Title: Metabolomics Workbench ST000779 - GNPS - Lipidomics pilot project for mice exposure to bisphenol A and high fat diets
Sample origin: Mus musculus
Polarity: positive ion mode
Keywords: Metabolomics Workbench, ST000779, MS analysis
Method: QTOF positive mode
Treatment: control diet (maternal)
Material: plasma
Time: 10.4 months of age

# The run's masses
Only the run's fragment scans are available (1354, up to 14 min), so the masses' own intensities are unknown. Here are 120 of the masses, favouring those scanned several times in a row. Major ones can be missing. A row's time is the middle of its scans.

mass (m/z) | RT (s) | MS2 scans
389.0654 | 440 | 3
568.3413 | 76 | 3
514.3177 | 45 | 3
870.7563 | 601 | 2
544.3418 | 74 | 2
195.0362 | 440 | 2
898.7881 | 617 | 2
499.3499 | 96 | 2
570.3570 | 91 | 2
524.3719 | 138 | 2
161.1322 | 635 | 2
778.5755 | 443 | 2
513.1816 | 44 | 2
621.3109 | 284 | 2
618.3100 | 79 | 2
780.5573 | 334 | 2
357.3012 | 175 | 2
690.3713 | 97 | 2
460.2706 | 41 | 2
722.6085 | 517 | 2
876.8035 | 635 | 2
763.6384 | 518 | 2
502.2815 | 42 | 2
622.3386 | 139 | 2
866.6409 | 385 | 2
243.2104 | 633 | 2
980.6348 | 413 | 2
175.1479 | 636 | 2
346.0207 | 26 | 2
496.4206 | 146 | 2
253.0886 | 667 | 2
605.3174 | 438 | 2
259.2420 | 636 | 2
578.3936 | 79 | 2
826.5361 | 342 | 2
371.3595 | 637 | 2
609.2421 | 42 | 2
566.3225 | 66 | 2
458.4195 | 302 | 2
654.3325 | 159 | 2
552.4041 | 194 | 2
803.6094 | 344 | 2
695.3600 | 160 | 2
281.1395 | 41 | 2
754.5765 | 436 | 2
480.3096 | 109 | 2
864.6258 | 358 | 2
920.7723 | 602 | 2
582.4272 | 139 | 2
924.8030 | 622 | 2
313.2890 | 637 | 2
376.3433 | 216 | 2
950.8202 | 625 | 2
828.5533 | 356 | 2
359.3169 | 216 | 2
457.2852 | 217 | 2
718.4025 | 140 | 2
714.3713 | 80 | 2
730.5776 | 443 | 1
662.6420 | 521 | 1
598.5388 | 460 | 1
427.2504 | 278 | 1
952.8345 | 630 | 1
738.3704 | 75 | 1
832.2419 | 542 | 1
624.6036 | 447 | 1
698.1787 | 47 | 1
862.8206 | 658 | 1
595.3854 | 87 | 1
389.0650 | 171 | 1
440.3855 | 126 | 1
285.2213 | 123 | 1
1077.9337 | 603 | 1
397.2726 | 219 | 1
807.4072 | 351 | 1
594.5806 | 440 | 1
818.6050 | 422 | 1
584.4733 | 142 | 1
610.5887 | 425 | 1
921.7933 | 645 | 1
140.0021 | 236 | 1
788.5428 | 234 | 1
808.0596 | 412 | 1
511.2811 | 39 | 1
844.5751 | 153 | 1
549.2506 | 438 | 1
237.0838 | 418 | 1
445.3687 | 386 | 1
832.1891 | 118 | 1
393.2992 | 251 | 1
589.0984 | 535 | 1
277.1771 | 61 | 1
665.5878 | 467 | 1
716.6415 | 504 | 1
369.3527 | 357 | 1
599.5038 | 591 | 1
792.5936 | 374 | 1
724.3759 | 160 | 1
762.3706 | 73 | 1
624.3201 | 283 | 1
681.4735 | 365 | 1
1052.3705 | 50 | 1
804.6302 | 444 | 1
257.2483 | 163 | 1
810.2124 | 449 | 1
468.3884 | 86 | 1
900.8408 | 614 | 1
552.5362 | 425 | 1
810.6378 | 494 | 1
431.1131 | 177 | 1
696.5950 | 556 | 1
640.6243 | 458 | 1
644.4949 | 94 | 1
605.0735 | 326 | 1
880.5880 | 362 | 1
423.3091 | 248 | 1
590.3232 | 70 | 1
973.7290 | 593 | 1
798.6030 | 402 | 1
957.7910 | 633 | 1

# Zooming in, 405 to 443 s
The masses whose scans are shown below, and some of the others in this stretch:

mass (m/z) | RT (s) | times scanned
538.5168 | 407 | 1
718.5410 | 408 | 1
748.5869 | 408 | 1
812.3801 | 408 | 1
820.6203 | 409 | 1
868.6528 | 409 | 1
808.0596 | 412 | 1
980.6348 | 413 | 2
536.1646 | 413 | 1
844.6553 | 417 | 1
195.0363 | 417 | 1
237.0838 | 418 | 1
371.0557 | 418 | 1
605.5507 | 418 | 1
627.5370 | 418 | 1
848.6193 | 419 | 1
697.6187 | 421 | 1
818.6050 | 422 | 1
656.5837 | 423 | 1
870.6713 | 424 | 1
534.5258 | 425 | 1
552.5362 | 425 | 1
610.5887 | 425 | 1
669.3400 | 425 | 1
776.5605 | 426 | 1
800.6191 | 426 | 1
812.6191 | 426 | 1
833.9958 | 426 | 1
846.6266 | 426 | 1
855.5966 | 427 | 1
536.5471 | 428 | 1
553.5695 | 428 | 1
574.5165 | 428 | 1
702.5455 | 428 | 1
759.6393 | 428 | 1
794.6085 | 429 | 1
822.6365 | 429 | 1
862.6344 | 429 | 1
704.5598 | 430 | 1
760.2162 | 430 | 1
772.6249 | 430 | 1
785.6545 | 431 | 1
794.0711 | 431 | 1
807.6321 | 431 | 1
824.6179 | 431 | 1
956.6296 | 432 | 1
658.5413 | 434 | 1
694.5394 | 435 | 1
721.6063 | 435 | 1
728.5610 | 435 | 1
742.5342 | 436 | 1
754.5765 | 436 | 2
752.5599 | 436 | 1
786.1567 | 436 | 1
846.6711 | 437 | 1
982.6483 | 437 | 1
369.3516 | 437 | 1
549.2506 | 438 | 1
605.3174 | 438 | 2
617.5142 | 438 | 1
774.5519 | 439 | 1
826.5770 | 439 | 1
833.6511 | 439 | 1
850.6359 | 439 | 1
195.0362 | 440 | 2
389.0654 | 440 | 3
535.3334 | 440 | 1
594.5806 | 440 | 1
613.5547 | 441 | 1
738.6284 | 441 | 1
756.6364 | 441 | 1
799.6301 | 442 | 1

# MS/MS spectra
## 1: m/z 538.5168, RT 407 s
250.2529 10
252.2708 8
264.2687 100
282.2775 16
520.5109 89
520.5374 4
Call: Tentatively the lipid Cer 34:1;O2 (C34H67NO3, [M+H]+).
Peak assignments: 520.5109 = C34H66NO2+ | 264.2687 = C18H34N+ | 252.2708 = C17H34N+ | 250.2529 = C17H32N+

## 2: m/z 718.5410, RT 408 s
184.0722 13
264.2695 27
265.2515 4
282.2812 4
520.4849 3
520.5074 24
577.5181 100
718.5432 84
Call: Tentative composition C39H77NO8P+.
Peak assignments: 718.5432 = C39H77NO8P+ precursor | 577.5181 = C37H69O4+ | 282.2812 = C18H36NO+ | 264.2695 = C18H34N+

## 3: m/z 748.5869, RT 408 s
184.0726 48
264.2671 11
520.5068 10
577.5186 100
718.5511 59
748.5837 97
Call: Tentatively the lipid PC 33:0 (C41H83NO8P, [M]+).
Peak assignments: 748.5837 = C41H83NO8P+ precursor | 577.5186 = C37H69O4+

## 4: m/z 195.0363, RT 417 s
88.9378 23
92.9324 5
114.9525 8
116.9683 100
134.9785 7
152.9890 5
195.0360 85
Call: Reads as inorganic or metal-containing ion.

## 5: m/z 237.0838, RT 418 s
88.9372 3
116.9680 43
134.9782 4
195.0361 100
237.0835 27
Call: Reads as inorganic or metal-containing ion.

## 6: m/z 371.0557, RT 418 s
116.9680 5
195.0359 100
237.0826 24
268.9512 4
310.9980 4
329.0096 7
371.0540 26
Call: Reads as metal adduct ion. A better scan would help confirm this.

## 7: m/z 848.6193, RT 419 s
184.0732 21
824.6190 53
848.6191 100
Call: Tentative composition C49H87NO8P+.

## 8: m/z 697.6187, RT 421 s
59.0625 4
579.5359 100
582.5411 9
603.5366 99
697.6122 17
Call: Reads as inorganic or metal-containing ion.

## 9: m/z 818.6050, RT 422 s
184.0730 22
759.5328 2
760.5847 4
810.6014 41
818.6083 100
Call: Tentative composition C48H85NO7P+.

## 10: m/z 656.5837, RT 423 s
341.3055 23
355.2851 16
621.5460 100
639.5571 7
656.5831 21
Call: Tentative composition C39H78NO6+.
Peak assignments: 656.5831 = C39H78NO6+ precursor | 639.5571 = C39H75O6+ | 621.5460 = C39H73O5+ | 355.2851 = C21H39O4+ | 341.3055 = C21H41O3+

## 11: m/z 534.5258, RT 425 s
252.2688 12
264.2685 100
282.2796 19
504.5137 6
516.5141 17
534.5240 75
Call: Ion formula C35H68NO2+; adduct and structure open.
Peak assignments: 534.5240 = C35H68NO2+ precursor | 516.5141 = C35H66NO+ | 504.5137 = C34H66NO+ | 282.2796 = C18H36NO+ | 264.2685 = C18H34N+ | 252.2688 = C17H34N+

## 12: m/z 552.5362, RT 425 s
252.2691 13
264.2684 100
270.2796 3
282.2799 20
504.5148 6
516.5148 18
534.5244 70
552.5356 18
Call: Cer 18:1;O2/17:0, C35H69NO3, [M+H]+; ceramide by its class-specific fragments.
Peak assignments: 552.5356 = C35H70NO3+ precursor | 534.5244 = C35H68NO2+ | 516.5148 = C35H66NO+ | 504.5148 = C34H66NO+ | 282.2799 = C18H36NO+ | 264.2684 = C18H34N+ | 252.2691 = C17H34N+

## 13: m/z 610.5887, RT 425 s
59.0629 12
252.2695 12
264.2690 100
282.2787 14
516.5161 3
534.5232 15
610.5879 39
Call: Reads as inorganic or metal-containing ion. A better scan would help confirm this.

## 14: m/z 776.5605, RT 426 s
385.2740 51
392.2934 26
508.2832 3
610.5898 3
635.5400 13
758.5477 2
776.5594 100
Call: Ion formula C45H79NO7P+; adduct and structure open. Class: Glycerophospholipids.
Peak assignments: 776.5594 = C45H79NO7P+ precursor | 758.5477 = C45H77NO6P+ | 508.2832 = C27H43NO6P+ | 392.2934 = C20H43NO4P+

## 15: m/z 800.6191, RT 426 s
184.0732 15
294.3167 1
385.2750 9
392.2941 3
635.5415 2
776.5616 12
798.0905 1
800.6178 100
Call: Ion formula C45H87NO8P+; adduct and structure open. Class: Glycerophospholipids. A better scan would help confirm this.
Peak assignments: 800.6178 = C45H87NO8P+ precursor | 385.2750 = C25H37O3+ | 184.0732 = C5H15NO4P+

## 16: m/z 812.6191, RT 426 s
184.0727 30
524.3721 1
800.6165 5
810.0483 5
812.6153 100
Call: PC 38:3, C46H86NO8P, [M+H]+; phosphatidylcholine by its class-specific fragments.
Peak assignments: 812.6153 = C46H87NO8P+ precursor | 524.3721 = C26H55NO7P+

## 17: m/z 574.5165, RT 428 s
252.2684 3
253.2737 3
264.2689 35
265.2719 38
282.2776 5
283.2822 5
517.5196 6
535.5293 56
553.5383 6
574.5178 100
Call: Elutes with scan 12, and together they fit one molecule, C35H69NO3, as [M+H]+ there and [M+Na]+ here. The ion is then C35H69NNaO3+.

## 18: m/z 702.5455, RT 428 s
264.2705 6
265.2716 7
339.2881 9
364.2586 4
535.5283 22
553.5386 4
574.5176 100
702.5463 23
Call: Ion formula C39H77NO7P+; adduct and structure open.

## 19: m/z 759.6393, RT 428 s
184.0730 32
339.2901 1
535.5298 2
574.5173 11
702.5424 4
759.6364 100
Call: sphingomyelin; SM 38:1;O2; C43H87N2O6P; [M+H]+.
Peak assignments: 759.6364 = C43H88N2O6P+ precursor | 339.2901 = C21H39O3+ | 184.0730 = C5H15NO4P+

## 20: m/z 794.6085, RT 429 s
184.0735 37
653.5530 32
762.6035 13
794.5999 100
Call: Lipid: PC O-38:5 (C46H84NO7P, [M+H]+). Sum composition; the individual chains are not resolved.
Peak assignments: 794.5999 = C46H85NO7P+ precursor | 184.0735 = C5H15NO4P+

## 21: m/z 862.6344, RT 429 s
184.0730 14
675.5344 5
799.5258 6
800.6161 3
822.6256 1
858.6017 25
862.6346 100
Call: [M+H]+ of PC 42:6, C50H88NO8P (rule-based lipid annotation).
Peak assignments: 862.6346 = C50H89NO8P+ precursor | 675.5344 = C38H76O7P+ | 184.0730 = C5H15NO4P+

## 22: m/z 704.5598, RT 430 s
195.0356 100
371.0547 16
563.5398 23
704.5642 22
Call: Tentative composition C39H79NO7P+.
Peak assignments: 704.5642 = C39H79NO7P+ precursor | 563.5398 = C37H71O3+

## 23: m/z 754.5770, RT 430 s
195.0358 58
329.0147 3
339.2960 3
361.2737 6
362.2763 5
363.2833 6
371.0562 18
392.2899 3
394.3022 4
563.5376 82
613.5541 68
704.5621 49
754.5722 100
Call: Tentative composition C43H81NO7P+.

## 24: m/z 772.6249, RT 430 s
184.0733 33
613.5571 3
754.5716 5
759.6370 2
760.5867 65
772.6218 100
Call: Lipid: PC O-36:2 (C44H86NO7P, [M+H]+). Sum composition; the individual chains are not resolved.
Peak assignments: 772.6218 = C44H87NO7P+ precursor | 613.5571 = C41H73O3+ | 184.0733 = C5H15NO4P+

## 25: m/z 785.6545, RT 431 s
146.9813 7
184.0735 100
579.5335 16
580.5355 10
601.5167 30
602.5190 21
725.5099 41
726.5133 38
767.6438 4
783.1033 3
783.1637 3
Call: [M+H]+ of SM 40:2;O2, C45H89N2O6P.
Peak assignments: 184.0735 = C5H15NO4P+

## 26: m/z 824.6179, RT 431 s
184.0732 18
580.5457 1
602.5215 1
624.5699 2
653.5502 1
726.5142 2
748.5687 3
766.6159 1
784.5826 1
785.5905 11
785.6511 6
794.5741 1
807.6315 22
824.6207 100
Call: Tentative composition C47H87NO8P+.

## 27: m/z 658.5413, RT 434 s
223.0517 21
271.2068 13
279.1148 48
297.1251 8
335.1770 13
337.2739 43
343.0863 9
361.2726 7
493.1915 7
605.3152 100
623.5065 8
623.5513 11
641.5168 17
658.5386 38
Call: diacylglycerol; DG 18:2_20:4; C41H68O5; [M+NH4]+.
Peak assignments: 658.5386 = C41H72NO5+ precursor | 641.5168 = C41H69O5+ | 623.5065 = C41H67O4+ | 337.2739 = C21H37O3+ | 271.2068 = C19H27O+

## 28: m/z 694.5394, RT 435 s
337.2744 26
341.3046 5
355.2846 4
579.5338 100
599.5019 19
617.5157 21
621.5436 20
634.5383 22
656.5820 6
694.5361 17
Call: Reads as inorganic or metal-containing ion.

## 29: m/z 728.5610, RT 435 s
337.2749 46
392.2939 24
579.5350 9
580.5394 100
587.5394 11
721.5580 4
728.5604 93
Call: Ion formula C41H79NO7P+; adduct and structure open. Class: Glycerophospholipids.
Peak assignments: 728.5604 = C41H79NO7P+ precursor | 587.5394 = C39H71O3+ | 579.5350 = C37H71O4+ | 337.2749 = C21H37O3+

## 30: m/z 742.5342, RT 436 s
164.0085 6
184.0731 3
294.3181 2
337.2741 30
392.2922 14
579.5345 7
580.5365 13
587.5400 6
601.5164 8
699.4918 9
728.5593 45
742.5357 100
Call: Tentative composition C39H78NNaO8P+. Another ion of the same compound would help confirm this.
Peak assignments: 742.5357 = C39H78NNaO8P+ precursor | 601.5164 = C37H70NaO4+ | 587.5400 = C37H72NaO3+ | 164.0085 = C2H8NNaO4P+

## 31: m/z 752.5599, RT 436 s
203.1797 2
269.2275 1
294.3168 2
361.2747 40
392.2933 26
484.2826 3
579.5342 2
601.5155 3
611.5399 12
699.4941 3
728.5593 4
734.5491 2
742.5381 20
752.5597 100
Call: [M+H]+ of PE O-38:5, C43H78NO7P.
Peak assignments: 752.5597 = C43H79NO7P+ precursor | 734.5491 = C43H77NO6P+ | 611.5399 = C41H71O3+ | 579.5342 = C37H71O4+ | 484.2826 = C25H43NO6P+ | 392.2933 = C20H43NO4P+ | 361.2747 = C23H37O3+

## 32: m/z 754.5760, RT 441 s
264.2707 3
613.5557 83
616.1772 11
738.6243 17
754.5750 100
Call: Ion formula C43H81NO7P+; adduct and structure open. Class: Glycerophospholipids.
Peak assignments: 754.5750 = C43H81NO7P+ precursor | 613.5557 = C41H73O3+

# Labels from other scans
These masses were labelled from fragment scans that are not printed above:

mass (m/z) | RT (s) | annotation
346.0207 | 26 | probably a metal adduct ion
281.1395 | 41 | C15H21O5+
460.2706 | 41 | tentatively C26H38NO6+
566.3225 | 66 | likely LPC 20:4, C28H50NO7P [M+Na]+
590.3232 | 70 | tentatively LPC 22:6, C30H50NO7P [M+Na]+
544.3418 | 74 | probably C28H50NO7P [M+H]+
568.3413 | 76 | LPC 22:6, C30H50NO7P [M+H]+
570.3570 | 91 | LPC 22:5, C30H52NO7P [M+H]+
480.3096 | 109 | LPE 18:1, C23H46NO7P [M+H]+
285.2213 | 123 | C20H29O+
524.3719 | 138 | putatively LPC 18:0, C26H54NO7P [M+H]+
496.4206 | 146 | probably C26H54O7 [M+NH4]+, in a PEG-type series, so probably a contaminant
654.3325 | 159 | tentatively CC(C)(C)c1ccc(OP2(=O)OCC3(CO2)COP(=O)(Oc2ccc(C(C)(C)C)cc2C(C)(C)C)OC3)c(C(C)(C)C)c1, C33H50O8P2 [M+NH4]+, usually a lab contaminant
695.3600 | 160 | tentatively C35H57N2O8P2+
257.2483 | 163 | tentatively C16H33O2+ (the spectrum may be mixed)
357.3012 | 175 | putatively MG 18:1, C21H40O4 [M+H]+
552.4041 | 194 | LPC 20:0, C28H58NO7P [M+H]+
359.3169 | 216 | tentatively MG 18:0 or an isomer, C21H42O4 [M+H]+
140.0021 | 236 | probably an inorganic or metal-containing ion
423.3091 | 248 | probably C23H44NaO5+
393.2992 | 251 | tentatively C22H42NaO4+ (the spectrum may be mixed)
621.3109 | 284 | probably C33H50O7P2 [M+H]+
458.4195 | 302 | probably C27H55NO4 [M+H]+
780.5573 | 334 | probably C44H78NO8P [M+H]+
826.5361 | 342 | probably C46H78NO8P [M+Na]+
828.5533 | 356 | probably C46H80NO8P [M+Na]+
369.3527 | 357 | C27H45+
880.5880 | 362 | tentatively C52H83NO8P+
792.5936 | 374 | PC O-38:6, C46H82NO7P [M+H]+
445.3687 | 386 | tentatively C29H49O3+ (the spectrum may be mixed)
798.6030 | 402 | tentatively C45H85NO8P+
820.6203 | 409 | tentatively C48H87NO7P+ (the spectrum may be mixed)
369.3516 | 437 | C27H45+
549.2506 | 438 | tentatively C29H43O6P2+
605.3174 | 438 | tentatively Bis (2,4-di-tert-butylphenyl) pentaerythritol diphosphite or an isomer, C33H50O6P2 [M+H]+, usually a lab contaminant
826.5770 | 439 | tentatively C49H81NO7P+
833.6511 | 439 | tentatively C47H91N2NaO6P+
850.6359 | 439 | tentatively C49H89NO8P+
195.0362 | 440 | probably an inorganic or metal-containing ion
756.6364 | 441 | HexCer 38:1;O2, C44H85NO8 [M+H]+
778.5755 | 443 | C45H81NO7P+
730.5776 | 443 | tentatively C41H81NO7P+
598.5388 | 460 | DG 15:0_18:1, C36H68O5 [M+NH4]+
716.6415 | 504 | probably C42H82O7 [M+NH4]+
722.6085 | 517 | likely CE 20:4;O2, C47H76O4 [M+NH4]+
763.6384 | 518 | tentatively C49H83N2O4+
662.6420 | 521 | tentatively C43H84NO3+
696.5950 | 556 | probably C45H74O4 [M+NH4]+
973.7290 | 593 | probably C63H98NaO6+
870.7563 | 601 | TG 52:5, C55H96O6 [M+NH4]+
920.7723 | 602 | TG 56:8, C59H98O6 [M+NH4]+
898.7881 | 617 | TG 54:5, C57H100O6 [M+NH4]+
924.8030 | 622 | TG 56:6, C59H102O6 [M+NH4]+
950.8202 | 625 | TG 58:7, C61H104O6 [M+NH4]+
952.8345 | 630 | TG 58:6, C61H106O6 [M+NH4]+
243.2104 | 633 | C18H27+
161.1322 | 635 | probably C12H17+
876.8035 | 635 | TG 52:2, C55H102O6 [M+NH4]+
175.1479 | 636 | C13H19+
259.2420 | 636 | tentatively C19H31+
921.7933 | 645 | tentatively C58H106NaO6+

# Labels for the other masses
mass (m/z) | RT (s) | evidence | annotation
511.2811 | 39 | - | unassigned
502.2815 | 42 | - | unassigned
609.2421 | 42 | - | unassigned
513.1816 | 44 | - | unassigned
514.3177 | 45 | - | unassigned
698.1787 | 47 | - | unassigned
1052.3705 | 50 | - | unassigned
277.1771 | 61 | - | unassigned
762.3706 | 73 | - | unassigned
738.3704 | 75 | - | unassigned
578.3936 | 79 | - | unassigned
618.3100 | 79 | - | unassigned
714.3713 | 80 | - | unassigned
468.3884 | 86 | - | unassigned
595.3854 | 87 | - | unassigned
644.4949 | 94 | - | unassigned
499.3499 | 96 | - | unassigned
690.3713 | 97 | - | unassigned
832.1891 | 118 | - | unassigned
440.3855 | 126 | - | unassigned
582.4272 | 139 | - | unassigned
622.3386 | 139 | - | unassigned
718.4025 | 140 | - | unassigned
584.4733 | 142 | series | likely an ethoxylated polymer, in a series with steps of C2H4O
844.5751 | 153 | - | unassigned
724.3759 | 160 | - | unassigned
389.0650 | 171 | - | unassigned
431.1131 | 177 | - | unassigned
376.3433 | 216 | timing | probably [M+NH4]+ of the molecule that gives 359.3169 (tentatively MG 18:0 or an isomer)
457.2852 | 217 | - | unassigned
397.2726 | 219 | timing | probably [M+K]+ of the molecule that gives 359.3169 (tentatively MG 18:0 or an isomer)
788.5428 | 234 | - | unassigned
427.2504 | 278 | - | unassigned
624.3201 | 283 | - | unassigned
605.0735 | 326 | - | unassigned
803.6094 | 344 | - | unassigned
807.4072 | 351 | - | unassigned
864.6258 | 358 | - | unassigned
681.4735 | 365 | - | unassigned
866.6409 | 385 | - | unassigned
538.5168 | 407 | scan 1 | tentatively Cer 34:1;O2, C34H67NO3 [M+H]+
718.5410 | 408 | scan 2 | tentatively C39H77NO8P+
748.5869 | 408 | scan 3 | tentatively PC 33:0, C41H83NO8P [M]+
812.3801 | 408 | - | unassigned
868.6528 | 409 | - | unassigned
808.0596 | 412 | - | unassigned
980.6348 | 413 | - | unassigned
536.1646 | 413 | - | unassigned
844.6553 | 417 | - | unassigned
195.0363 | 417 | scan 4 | probably an inorganic or metal-containing ion
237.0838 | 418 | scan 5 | probably an inorganic or metal-containing ion
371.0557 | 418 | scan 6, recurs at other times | probably a metal adduct ion (perhaps background, or a peak's tail)
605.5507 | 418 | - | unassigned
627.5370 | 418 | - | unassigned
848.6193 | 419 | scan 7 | tentatively C49H87NO8P+
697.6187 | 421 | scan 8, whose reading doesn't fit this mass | unassigned
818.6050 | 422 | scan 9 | tentatively C48H85NO7P+
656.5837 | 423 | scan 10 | tentatively C39H78NO6+
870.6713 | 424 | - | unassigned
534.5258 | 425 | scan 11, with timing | probably [M+H-H2O]+ of the molecule that gives 552.5362 (Cer 18:1;O2/17:0)
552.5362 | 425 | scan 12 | Cer 18:1;O2/17:0, C35H69NO3 [M+H]+
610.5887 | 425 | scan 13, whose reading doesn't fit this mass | unassigned
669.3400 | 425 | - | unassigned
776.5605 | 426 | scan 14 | C45H79NO7P+
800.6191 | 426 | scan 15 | probably C45H87NO8P+
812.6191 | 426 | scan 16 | PC 38:3, C46H86NO8P [M+H]+
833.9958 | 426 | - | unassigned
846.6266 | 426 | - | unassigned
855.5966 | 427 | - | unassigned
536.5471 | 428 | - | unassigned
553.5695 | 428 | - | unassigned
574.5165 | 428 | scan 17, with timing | probably [M+Na]+ of the molecule that gives 552.5362 (Cer 18:1;O2/17:0)
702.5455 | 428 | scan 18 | probably C39H77NO7P+
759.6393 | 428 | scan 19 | SM 38:1;O2, C43H87N2O6P [M+H]+
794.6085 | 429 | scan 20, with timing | PC O-38:5, C46H84NO7P [M+H]+, though it may just be [M+Na]+ of the molecule that gives 772.6249 (PC O-36:2)
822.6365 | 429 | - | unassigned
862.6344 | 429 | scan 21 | PC 42:6, C50H88NO8P [M+H]+
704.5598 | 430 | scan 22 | tentatively C39H79NO7P+
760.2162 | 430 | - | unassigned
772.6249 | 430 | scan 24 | PC O-36:2, C44H86NO7P [M+H]+
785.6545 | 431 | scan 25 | SM 40:2;O2, C45H89N2O6P [M+H]+
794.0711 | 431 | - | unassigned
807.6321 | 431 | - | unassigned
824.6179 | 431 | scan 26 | tentatively C47H87NO8P+
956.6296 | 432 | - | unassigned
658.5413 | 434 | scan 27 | DG 18:2_20:4, C41H68O5 [M+NH4]+
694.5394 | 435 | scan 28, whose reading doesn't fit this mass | unassigned
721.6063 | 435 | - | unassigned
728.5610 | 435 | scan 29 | C41H79NO7P+
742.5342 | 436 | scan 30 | tentatively C39H78NNaO8P+
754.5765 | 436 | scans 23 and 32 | tentatively C43H81NO7P+
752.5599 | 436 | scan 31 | PE O-38:5, C43H78NO7P [M+H]+
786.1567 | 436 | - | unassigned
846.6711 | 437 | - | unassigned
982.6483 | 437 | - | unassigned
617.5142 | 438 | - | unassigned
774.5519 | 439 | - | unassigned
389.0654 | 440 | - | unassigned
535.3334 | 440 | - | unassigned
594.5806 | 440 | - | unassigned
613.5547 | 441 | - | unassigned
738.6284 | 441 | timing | probably [M+H-H2O]+ of the molecule that gives 756.6364 (HexCer 38:1;O2)
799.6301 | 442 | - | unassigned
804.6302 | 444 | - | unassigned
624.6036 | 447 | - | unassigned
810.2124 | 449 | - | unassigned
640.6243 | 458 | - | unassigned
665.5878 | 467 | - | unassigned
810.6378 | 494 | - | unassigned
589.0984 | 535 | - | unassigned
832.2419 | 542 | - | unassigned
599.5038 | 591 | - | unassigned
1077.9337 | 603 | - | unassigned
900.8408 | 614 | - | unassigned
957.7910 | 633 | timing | probably [M+Na]+ of the molecule that gives 952.8345 (TG 58:6)
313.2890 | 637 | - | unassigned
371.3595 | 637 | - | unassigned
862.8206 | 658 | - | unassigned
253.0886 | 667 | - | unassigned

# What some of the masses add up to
- At 216 s, 3 masses probably come from one molecule, tentatively MG 18:0 or an isomer (C21H42O4): 359.3169 [M+H]+, 376.3433 [M+NH4]+ and 397.2726 [M+K]+.
- At 425 s, 3 masses probably come from one molecule, Cer 18:1;O2/17:0 (C35H69NO3): 552.5362 [M+H]+, 574.5165 [M+Na]+ and 534.5258 [M+H-H2O]+.
- At 441 s, 2 masses probably come from one molecule, HexCer 38:1;O2 (C44H85NO8): 756.6364 [M+H]+ and 738.6284 [M+H-H2O]+.
- At 630 s, 2 masses probably come from one molecule, TG 58:6 (C61H106O6): 952.8345 [M+NH4]+ and 957.7910 [M+Na]+.